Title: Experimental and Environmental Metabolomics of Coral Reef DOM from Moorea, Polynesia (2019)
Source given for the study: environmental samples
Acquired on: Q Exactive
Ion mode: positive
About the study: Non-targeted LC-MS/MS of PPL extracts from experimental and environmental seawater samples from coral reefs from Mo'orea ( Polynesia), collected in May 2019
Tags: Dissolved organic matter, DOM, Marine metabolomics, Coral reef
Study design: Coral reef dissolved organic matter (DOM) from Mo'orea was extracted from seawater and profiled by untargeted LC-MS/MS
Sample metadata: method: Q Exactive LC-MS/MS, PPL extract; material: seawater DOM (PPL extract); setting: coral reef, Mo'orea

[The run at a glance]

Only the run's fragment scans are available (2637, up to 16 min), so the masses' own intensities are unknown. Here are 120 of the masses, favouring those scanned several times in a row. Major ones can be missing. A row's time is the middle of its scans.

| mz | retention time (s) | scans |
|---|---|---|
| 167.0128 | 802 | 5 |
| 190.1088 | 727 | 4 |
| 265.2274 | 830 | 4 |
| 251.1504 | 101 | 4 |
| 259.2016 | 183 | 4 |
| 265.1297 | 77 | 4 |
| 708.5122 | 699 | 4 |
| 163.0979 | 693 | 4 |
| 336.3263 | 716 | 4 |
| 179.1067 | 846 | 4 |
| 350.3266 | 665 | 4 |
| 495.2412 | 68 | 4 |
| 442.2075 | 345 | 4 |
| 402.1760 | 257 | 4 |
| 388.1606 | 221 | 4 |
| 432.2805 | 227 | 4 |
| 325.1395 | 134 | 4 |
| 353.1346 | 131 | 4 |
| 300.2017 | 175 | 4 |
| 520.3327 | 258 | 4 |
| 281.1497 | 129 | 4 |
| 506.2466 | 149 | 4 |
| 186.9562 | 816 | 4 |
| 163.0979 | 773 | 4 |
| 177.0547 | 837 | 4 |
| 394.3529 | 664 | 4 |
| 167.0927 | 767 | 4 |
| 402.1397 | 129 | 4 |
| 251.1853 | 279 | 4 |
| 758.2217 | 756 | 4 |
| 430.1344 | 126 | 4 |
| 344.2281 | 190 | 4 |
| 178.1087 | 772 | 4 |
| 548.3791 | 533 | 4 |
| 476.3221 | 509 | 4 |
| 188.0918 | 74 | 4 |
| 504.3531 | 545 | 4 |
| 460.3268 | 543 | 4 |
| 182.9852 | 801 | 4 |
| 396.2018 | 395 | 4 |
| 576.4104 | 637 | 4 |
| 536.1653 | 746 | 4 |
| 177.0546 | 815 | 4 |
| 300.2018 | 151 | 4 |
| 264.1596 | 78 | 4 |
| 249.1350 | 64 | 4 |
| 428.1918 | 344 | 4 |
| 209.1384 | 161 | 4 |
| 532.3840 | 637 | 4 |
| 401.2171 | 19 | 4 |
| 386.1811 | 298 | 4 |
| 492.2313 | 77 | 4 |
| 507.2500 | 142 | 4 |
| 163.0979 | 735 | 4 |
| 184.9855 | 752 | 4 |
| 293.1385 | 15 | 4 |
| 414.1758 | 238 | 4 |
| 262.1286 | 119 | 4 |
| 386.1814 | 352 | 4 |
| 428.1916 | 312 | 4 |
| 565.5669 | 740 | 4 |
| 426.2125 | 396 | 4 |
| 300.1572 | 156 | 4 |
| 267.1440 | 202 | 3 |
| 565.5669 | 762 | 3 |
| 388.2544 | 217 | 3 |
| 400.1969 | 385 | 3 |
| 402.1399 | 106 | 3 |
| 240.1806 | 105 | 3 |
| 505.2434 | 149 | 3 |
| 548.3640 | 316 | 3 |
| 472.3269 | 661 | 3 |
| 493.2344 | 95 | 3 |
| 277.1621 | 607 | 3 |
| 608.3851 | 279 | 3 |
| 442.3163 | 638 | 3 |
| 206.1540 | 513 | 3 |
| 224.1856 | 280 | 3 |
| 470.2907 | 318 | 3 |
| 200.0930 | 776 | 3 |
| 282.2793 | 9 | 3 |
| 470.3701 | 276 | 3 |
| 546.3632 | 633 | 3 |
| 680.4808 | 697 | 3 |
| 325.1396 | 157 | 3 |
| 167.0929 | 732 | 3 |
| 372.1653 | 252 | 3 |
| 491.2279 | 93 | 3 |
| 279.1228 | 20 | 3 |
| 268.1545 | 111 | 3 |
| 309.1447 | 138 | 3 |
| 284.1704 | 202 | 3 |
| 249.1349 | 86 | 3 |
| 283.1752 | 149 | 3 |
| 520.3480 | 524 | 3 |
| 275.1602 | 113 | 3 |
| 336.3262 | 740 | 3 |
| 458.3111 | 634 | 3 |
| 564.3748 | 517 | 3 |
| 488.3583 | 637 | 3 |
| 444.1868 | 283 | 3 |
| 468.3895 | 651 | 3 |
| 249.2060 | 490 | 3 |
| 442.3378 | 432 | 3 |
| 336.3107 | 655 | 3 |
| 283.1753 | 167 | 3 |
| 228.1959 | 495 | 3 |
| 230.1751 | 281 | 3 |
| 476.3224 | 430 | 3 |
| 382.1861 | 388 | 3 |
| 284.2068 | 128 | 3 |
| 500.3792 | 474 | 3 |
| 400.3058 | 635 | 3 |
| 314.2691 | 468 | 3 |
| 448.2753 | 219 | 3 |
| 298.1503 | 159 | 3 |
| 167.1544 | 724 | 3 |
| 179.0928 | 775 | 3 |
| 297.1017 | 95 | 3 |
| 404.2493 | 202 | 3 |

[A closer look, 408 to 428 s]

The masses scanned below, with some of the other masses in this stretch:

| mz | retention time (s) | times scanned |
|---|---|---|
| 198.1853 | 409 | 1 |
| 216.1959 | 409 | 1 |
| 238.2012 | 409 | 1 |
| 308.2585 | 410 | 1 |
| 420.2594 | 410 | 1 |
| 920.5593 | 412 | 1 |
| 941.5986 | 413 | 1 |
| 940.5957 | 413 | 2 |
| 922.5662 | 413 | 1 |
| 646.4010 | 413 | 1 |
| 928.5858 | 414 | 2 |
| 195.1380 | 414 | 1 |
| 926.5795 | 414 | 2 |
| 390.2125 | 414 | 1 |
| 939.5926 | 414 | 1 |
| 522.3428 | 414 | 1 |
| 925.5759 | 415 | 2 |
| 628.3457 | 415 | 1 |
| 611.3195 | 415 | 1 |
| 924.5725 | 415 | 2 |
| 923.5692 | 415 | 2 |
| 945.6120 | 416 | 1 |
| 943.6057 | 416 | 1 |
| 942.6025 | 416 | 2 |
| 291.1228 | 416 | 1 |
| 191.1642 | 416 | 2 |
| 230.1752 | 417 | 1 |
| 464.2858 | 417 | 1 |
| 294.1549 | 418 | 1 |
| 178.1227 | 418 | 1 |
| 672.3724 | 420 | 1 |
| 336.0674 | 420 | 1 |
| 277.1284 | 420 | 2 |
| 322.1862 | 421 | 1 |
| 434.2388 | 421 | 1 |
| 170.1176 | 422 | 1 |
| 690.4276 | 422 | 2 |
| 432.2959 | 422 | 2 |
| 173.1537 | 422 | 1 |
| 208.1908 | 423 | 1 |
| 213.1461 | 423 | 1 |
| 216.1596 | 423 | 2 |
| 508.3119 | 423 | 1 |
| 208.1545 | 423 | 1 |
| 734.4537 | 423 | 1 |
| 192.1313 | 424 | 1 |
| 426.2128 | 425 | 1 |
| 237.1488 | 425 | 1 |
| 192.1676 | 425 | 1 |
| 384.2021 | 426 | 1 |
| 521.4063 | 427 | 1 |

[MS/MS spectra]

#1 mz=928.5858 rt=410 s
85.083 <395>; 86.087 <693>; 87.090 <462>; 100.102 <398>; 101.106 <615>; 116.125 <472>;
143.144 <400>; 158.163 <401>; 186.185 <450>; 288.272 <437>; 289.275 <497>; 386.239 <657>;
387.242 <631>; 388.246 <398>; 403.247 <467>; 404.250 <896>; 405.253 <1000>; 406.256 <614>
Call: No confident match or formula.

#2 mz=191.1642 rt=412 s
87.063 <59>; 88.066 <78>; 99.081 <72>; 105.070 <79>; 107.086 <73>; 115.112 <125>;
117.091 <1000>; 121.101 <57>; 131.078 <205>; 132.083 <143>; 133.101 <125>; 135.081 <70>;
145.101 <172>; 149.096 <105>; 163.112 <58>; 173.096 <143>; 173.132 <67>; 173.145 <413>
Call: Ion C10H23O3+, likely [M+H]+ of C10H22O3; structure open.

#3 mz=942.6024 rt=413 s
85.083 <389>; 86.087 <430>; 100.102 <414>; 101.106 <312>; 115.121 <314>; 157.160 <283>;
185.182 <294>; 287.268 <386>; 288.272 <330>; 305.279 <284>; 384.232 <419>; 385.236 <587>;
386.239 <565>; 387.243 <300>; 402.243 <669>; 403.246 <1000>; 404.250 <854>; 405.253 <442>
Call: No annotation.

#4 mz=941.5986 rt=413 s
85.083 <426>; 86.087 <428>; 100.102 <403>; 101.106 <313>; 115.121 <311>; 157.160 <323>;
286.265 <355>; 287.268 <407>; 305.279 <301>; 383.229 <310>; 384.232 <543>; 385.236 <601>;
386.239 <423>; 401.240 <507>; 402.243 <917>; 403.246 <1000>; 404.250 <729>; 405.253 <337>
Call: No annotation.

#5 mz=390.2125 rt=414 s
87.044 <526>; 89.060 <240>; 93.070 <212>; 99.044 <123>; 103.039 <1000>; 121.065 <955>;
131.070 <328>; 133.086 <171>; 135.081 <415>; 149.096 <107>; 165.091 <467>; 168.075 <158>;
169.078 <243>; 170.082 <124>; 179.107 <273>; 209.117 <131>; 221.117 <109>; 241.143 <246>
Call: Tentatively O=C(O)COCCOCCOCCOCCOCCOc1ccccc1 (C18H28O8, [M+NH4]+).
Possible structures for C18H28O8 [M+NH4]+ (probability): O=C(O)COCCOCCOCCOCCOCCOc1ccccc1, p=53%; something else, p=47%
Assigned peaks: 241.143 C13H21O4+; 209.117 C12H17O3+; 179.107 C11H15O2+; 170.082 C8H12NO3+; 165.091 C10H13O2+; 149.096 C10H13O+; 135.081 C9H11O+; 133.086 C6H13O3+; 131.070 C6H11O3+; 121.065 C8H9O+; 103.039 C4H7O3+; 99.044 C5H7O2+; 93.070 C7H9+; 89.060 C4H9O2+; 87.044 C4H7O2+

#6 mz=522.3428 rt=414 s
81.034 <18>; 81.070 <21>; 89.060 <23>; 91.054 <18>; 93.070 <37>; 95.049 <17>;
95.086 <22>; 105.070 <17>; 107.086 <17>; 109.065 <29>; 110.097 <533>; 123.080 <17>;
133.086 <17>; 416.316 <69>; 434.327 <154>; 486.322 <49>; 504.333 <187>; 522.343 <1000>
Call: Ion formula C29H48NO7+; adduct and structure open.
Assigned peaks: 522.343 precursor; 504.333 C29H46NO6+ loss of H2O; 486.322 C29H44NO5+ loss of 2 H2O; 434.327 C26H44NO4+ loss of C3H4O3; 416.316 C26H42NO3+; 110.097 C7H12N+; 109.065 C7H9O+; 95.086 C7H11+; 93.070 C7H9+

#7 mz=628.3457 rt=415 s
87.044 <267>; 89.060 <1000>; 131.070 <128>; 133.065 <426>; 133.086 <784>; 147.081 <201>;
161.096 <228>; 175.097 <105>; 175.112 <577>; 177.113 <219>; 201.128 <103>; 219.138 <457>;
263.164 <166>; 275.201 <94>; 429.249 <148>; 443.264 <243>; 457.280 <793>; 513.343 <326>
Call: Fragments with one fitting formula: 133.086 C6H13O3+, 131.070 C6H11O3+, 89.060 C4H9O2+, 87.044 C4H7O2+. Often a marker: 133.086 (polyethylene glycol unit), 89.060 (polyethylene glycol unit); isomers are possible. Ranked ion formulas (unconfirmed): C28H55NO12P+, score 0.36; C33H51NNaO9+, score 0.12.

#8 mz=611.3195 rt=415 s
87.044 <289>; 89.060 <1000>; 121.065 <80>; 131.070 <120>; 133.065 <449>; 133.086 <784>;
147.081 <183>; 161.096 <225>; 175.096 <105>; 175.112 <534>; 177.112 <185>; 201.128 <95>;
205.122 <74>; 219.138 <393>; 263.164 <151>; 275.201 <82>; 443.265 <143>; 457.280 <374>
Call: Fragments with one fitting formula: 133.086 C6H13O3+, 131.070 C6H11O3+, 121.065 C8H9O+, 89.060 C4H9O2+, 87.044 C4H7O2+. Often a marker: 133.086 (polyethylene glycol unit), 89.060 (polyethylene glycol unit); isomers are possible. Ranked ion formulas (unconfirmed): C28H52O12P+, score 0.35; C35H47O9+, score 0.18; C33H48NaO9+, score 0.16.

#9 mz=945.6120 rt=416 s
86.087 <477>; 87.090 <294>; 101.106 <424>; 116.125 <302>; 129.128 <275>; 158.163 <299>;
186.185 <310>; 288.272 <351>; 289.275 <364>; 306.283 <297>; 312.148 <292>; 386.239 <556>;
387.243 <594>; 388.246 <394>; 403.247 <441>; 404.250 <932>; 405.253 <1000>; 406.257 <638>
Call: Fragments with one fitting formula: 129.128 C8H17O+.

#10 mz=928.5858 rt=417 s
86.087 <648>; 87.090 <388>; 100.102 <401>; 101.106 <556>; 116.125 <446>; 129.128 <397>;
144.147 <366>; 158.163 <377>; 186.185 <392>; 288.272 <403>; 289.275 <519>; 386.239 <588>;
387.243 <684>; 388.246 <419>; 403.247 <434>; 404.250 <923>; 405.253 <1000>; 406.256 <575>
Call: Fragments with one fitting formula: 129.128 C8H17O+.

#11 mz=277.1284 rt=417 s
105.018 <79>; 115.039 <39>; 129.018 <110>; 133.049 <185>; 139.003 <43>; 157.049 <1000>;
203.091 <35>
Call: [M+H]+, C12H20O7, CCOC(=O)CC(O)(CC(=O)OCC)C(=O)OCC, Triethyl citrate [level 2].
Assigned peaks: 203.091 C9H15O5+ loss of C3H6O2; 157.049 C7H9O4+; 133.049 C5H9O4+; 129.018 C5H5O4+; 115.039 C5H7O3+; 105.018 C3H5O4+

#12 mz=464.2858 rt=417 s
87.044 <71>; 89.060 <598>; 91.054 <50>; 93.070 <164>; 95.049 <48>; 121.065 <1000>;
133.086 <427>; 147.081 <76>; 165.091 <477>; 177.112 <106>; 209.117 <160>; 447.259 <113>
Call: Tentatively OCCOCCOCCOCCOCCOCCOCCOCCOc1ccccc1 (C22H38O9, [M+NH4]+).
Possible structures for C22H38O9 [M+NH4]+ (probability): OCCOCCOCCOCCOCCOCCOCCOCCOc1ccccc1, p=68%; something else, p=32%
Assigned peaks: 447.259 C22H39O9+ loss of NH3; 209.117 C12H17O3+; 177.112 C8H17O4+; 165.091 C10H13O2+; 147.081 C10H11O+; 133.086 C6H13O3+; 121.065 C8H9O+; 95.049 C6H7O+; 93.070 C7H9+; 91.054 C7H7+; 89.060 C4H9O2+; 87.044 C4H7O2+

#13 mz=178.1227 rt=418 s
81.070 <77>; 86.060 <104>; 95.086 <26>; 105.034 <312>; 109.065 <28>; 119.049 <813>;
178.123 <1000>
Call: Ion C11H16NO+, likely [M+H]+ of C11H15NO; structure open.
Assigned peaks: 178.123 precursor; 119.049 C8H7O+ loss of C3H9N; 105.034 C7H5O+ loss of C4H11N; 86.060 C4H8NO+ loss of C7H8; 81.070 C6H9+ loss of C5H7NO

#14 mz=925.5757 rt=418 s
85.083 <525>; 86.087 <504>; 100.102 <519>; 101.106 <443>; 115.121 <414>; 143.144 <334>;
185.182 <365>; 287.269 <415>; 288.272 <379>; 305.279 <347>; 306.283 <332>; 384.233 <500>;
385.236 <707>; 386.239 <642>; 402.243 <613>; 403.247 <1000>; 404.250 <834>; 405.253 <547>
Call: Unknown.

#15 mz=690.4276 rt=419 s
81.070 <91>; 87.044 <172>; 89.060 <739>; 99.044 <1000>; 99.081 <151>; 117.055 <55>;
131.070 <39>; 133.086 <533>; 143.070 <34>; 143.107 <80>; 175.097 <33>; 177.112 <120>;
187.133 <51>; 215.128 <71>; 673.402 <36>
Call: Ion C31H64NO15+, likely [M+NH4]+ of C31H60O15; structure open. Class: Organooxygen compounds.
Possible structures for C31H60O15 [M+NH4]+ (probability): C#CCOCCOCCOCCOCCOCCOCCOCCOCCOCCOCCOCCOCCOCCOCCO, p=19%; C=CC(=O)OCCOCCOCCOCCOCCOCCOCCOCCOCCOCCOCCOCCOCCOCC, p=6%; something else, p=75%
Assigned peaks: 215.128 C11H19O4+; 187.133 C10H19O3+; 177.112 C8H17O4+; 143.107 C8H15O2+; 133.086 C6H13O3+; 117.055 C5H9O3+; 99.081 C6H11O+; 99.044 C5H7O2+; 89.060 C4H9O2+; 87.044 C4H7O2+; 81.070 C6H9+

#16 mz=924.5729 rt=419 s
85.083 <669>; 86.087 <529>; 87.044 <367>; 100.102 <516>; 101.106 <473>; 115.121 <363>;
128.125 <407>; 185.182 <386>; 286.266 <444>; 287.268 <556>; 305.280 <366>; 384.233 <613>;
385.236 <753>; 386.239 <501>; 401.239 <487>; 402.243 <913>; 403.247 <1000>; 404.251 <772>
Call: Fragments with one fitting formula: 87.044 C4H7O2+.

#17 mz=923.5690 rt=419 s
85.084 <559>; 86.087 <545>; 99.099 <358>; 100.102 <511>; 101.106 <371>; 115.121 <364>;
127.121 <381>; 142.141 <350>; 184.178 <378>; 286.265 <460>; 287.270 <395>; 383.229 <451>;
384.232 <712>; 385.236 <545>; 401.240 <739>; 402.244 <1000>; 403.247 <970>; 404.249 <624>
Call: No annotation.

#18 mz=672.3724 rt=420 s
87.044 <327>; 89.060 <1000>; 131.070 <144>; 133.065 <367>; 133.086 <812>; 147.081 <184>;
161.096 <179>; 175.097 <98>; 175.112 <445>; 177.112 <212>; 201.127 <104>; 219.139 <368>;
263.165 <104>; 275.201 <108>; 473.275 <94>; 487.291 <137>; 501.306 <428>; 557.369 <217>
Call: Fragments with one fitting formula: 133.086 C6H13O3+, 131.070 C6H11O3+, 89.060 C4H9O2+, 87.044 C4H7O2+. Often a marker: 133.086 (polyethylene glycol unit), 89.060 (polyethylene glycol unit); isomers are possible. Ranked ion formulas (unconfirmed): C30H59NO13P+, score 0.41; C35H55NNaO10+, score 0.09.

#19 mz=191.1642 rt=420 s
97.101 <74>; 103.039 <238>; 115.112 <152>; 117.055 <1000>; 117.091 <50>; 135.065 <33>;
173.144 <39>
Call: Best ion formula, uncertain: C10H23O3+. This ion alone may not settle the call. Much of the strong signal is not assigned to this ion.

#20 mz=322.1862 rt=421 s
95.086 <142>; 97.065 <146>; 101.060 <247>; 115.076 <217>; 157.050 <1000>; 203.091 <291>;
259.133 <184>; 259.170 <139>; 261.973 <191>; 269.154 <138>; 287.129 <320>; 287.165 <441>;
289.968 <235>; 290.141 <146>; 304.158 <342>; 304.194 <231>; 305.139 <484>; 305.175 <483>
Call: Ion formula C14H28NO7+; adduct and structure open. This scan alone may not settle the call.

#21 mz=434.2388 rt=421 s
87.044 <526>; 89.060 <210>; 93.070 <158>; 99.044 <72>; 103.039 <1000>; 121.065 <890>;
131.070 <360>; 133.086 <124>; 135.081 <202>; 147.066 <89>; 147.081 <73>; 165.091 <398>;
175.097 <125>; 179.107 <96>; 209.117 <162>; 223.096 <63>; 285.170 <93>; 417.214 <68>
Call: Tentatively O=C(O)COCCOCCOCCOCCOCCOCCOc1ccccc1 (C20H32O9, [M+NH4]+).
Possible structures for C20H32O9 [M+NH4]+ (probability): O=C(O)COCCOCCOCCOCCOCCOCCOc1ccccc1, p=53%; something else, p=47%
Assigned peaks: 285.170 C15H25O5+; 223.096 C12H15O4+; 209.117 C12H17O3+; 179.107 C11H15O2+; 175.097 C8H15O4+; 165.091 C10H13O2+; 147.081 C10H11O+; 147.066 C6H11O4+; 135.081 C9H11O+; 133.086 C6H13O3+; 131.070 C6H11O3+; 121.065 C8H9O+; 103.039 C4H7O3+; 99.044 C5H7O2+; 93.070 C7H9+; 89.060 C4H9O2+; 87.044 C4H7O2+

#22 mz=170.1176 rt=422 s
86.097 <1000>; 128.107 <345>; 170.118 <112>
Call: Ion formula C9H16NO2+; adduct and structure open. Possibly formed in the source.
Assigned peaks: 170.118 precursor; 128.107 C7H14NO+ loss of C2H2O; 86.097 C5H12N+ loss of C4H4O2

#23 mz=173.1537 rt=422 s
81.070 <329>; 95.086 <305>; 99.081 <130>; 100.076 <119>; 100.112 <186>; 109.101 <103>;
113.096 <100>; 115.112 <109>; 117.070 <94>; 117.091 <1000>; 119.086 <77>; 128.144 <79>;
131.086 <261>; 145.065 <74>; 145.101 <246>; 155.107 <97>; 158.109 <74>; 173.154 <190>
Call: Ion C10H21O2+, likely [M+H]+ of C10H20O2; structure open.
Assigned peaks: 173.154 precursor; 117.091 C6H13O2+ loss of C4H8; 115.112 C7H15O+ loss of C3H6O; 113.096 C7H13O+ loss of C3H8O; 109.101 C8H13+; 99.081 C6H11O+ loss of C4H10O; 95.086 C7H11+; 81.070 C6H9+

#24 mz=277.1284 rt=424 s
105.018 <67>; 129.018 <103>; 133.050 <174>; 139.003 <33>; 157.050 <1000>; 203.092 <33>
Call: Putatively Triethyl citrate (C12H20O7, [M+H]+): CCOC(=O)CC(O)(CC(=O)OCC)C(=O)OCC Regioisomers cannot be ruled out by MS2.
Assigned peaks: 203.092 C9H15O5+ loss of C3H6O2; 157.050 C7H9O4+; 133.050 C5H9O4+; 129.018 C5H5O4+; 105.018 C3H5O4+

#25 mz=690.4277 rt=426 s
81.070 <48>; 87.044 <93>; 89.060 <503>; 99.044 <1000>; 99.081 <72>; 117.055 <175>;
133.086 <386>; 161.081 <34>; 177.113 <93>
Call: Ion C31H64NO15+, likely [M+NH4]+ of C31H60O15; structure open.
Possible structures for C31H60O15 [M+NH4]+ (probability): C#CCOCCOCCOCCOCCOCCOCCOCCOCCOCCOCCOCCOCCOCCOCCO, p=19%; C=CC(=O)OCCOCCOCCOCCOCCOCCOCCOCCOCCOCCOCCOCCOCCOCC, p=6%; something else, p=75%
Assigned peaks: 177.113 C8H17O4+; 133.086 C6H13O3+; 117.055 C5H9O3+; 99.081 C6H11O+; 99.044 C5H7O2+; 89.060 C4H9O2+; 87.044 C4H7O2+; 81.070 C6H9+

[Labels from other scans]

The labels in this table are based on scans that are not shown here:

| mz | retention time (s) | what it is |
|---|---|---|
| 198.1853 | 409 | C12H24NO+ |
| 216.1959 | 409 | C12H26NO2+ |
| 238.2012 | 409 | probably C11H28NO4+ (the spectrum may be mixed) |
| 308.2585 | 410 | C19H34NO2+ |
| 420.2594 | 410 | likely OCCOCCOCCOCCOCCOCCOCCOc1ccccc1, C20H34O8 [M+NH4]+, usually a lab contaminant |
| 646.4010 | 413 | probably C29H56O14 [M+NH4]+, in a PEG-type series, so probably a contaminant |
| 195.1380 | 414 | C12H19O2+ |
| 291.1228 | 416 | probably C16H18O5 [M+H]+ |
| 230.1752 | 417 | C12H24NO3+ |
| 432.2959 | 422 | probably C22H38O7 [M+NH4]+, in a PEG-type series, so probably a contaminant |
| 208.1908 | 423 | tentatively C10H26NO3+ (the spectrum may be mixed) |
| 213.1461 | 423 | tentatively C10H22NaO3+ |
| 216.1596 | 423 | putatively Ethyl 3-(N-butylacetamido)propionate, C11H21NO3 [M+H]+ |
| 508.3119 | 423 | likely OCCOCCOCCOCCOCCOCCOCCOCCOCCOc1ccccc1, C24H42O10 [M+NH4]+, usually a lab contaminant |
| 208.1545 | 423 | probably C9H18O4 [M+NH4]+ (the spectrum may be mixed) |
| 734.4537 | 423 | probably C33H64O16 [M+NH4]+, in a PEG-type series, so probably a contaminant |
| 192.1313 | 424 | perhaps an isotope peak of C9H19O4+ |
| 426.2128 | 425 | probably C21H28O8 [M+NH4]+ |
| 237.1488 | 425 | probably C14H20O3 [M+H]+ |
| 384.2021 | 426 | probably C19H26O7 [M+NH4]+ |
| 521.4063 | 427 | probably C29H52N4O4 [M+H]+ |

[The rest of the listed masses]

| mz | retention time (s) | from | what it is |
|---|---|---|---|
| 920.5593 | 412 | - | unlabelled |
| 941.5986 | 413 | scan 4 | unlabelled |
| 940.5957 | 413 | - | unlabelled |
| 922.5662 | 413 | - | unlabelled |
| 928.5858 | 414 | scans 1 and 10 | unlabelled |
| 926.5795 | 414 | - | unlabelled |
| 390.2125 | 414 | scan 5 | tentatively O=C(O)COCCOCCOCCOCCOCCOc1ccccc1, C18H28O8 [M+NH4]+, usually a lab contaminant |
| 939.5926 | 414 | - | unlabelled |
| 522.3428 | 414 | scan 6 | C29H48NO7+ |
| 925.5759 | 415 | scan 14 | unlabelled |
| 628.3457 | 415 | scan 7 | unlabelled |
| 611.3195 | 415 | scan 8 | unlabelled |
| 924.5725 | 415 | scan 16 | unlabelled |
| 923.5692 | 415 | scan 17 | unlabelled |
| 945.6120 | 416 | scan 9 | unlabelled |
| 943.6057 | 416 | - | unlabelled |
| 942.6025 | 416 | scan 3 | unlabelled |
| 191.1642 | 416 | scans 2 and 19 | probably C10H22O3 [M+H]+ |
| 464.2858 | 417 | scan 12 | tentatively OCCOCCOCCOCCOCCOCCOCCOCCOc1ccccc1, C22H38O9 [M+NH4]+, usually a lab contaminant |
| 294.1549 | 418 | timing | probably [M+NH4]+ of the molecule that gives 277.1284 (putatively Triethyl citrate), usually a lab contaminant |
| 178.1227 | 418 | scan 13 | probably C11H15NO [M+H]+ |
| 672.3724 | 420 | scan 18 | unlabelled |
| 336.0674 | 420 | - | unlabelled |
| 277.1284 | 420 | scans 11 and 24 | putatively Triethyl citrate, C12H20O7 [M+H]+, usually a lab contaminant |
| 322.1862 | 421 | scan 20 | probably C14H28NO7+ |
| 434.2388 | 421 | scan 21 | tentatively O=C(O)COCCOCCOCCOCCOCCOCCOc1ccccc1, C20H32O9 [M+NH4]+, usually a lab contaminant |
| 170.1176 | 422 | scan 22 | C9H16NO2+ |
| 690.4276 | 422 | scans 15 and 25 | probably C31H60O15 [M+NH4]+, in a PEG-type series, so probably a contaminant |
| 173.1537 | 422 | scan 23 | probably C10H20O2 [M+H]+ |
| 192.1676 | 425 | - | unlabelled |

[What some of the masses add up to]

- At 420 s, 2 masses probably come from one molecule, putatively Triethyl citrate (C12H20O7), usually a lab contaminant: 277.1284 [M+H]+ and 294.1549 [M+NH4]+.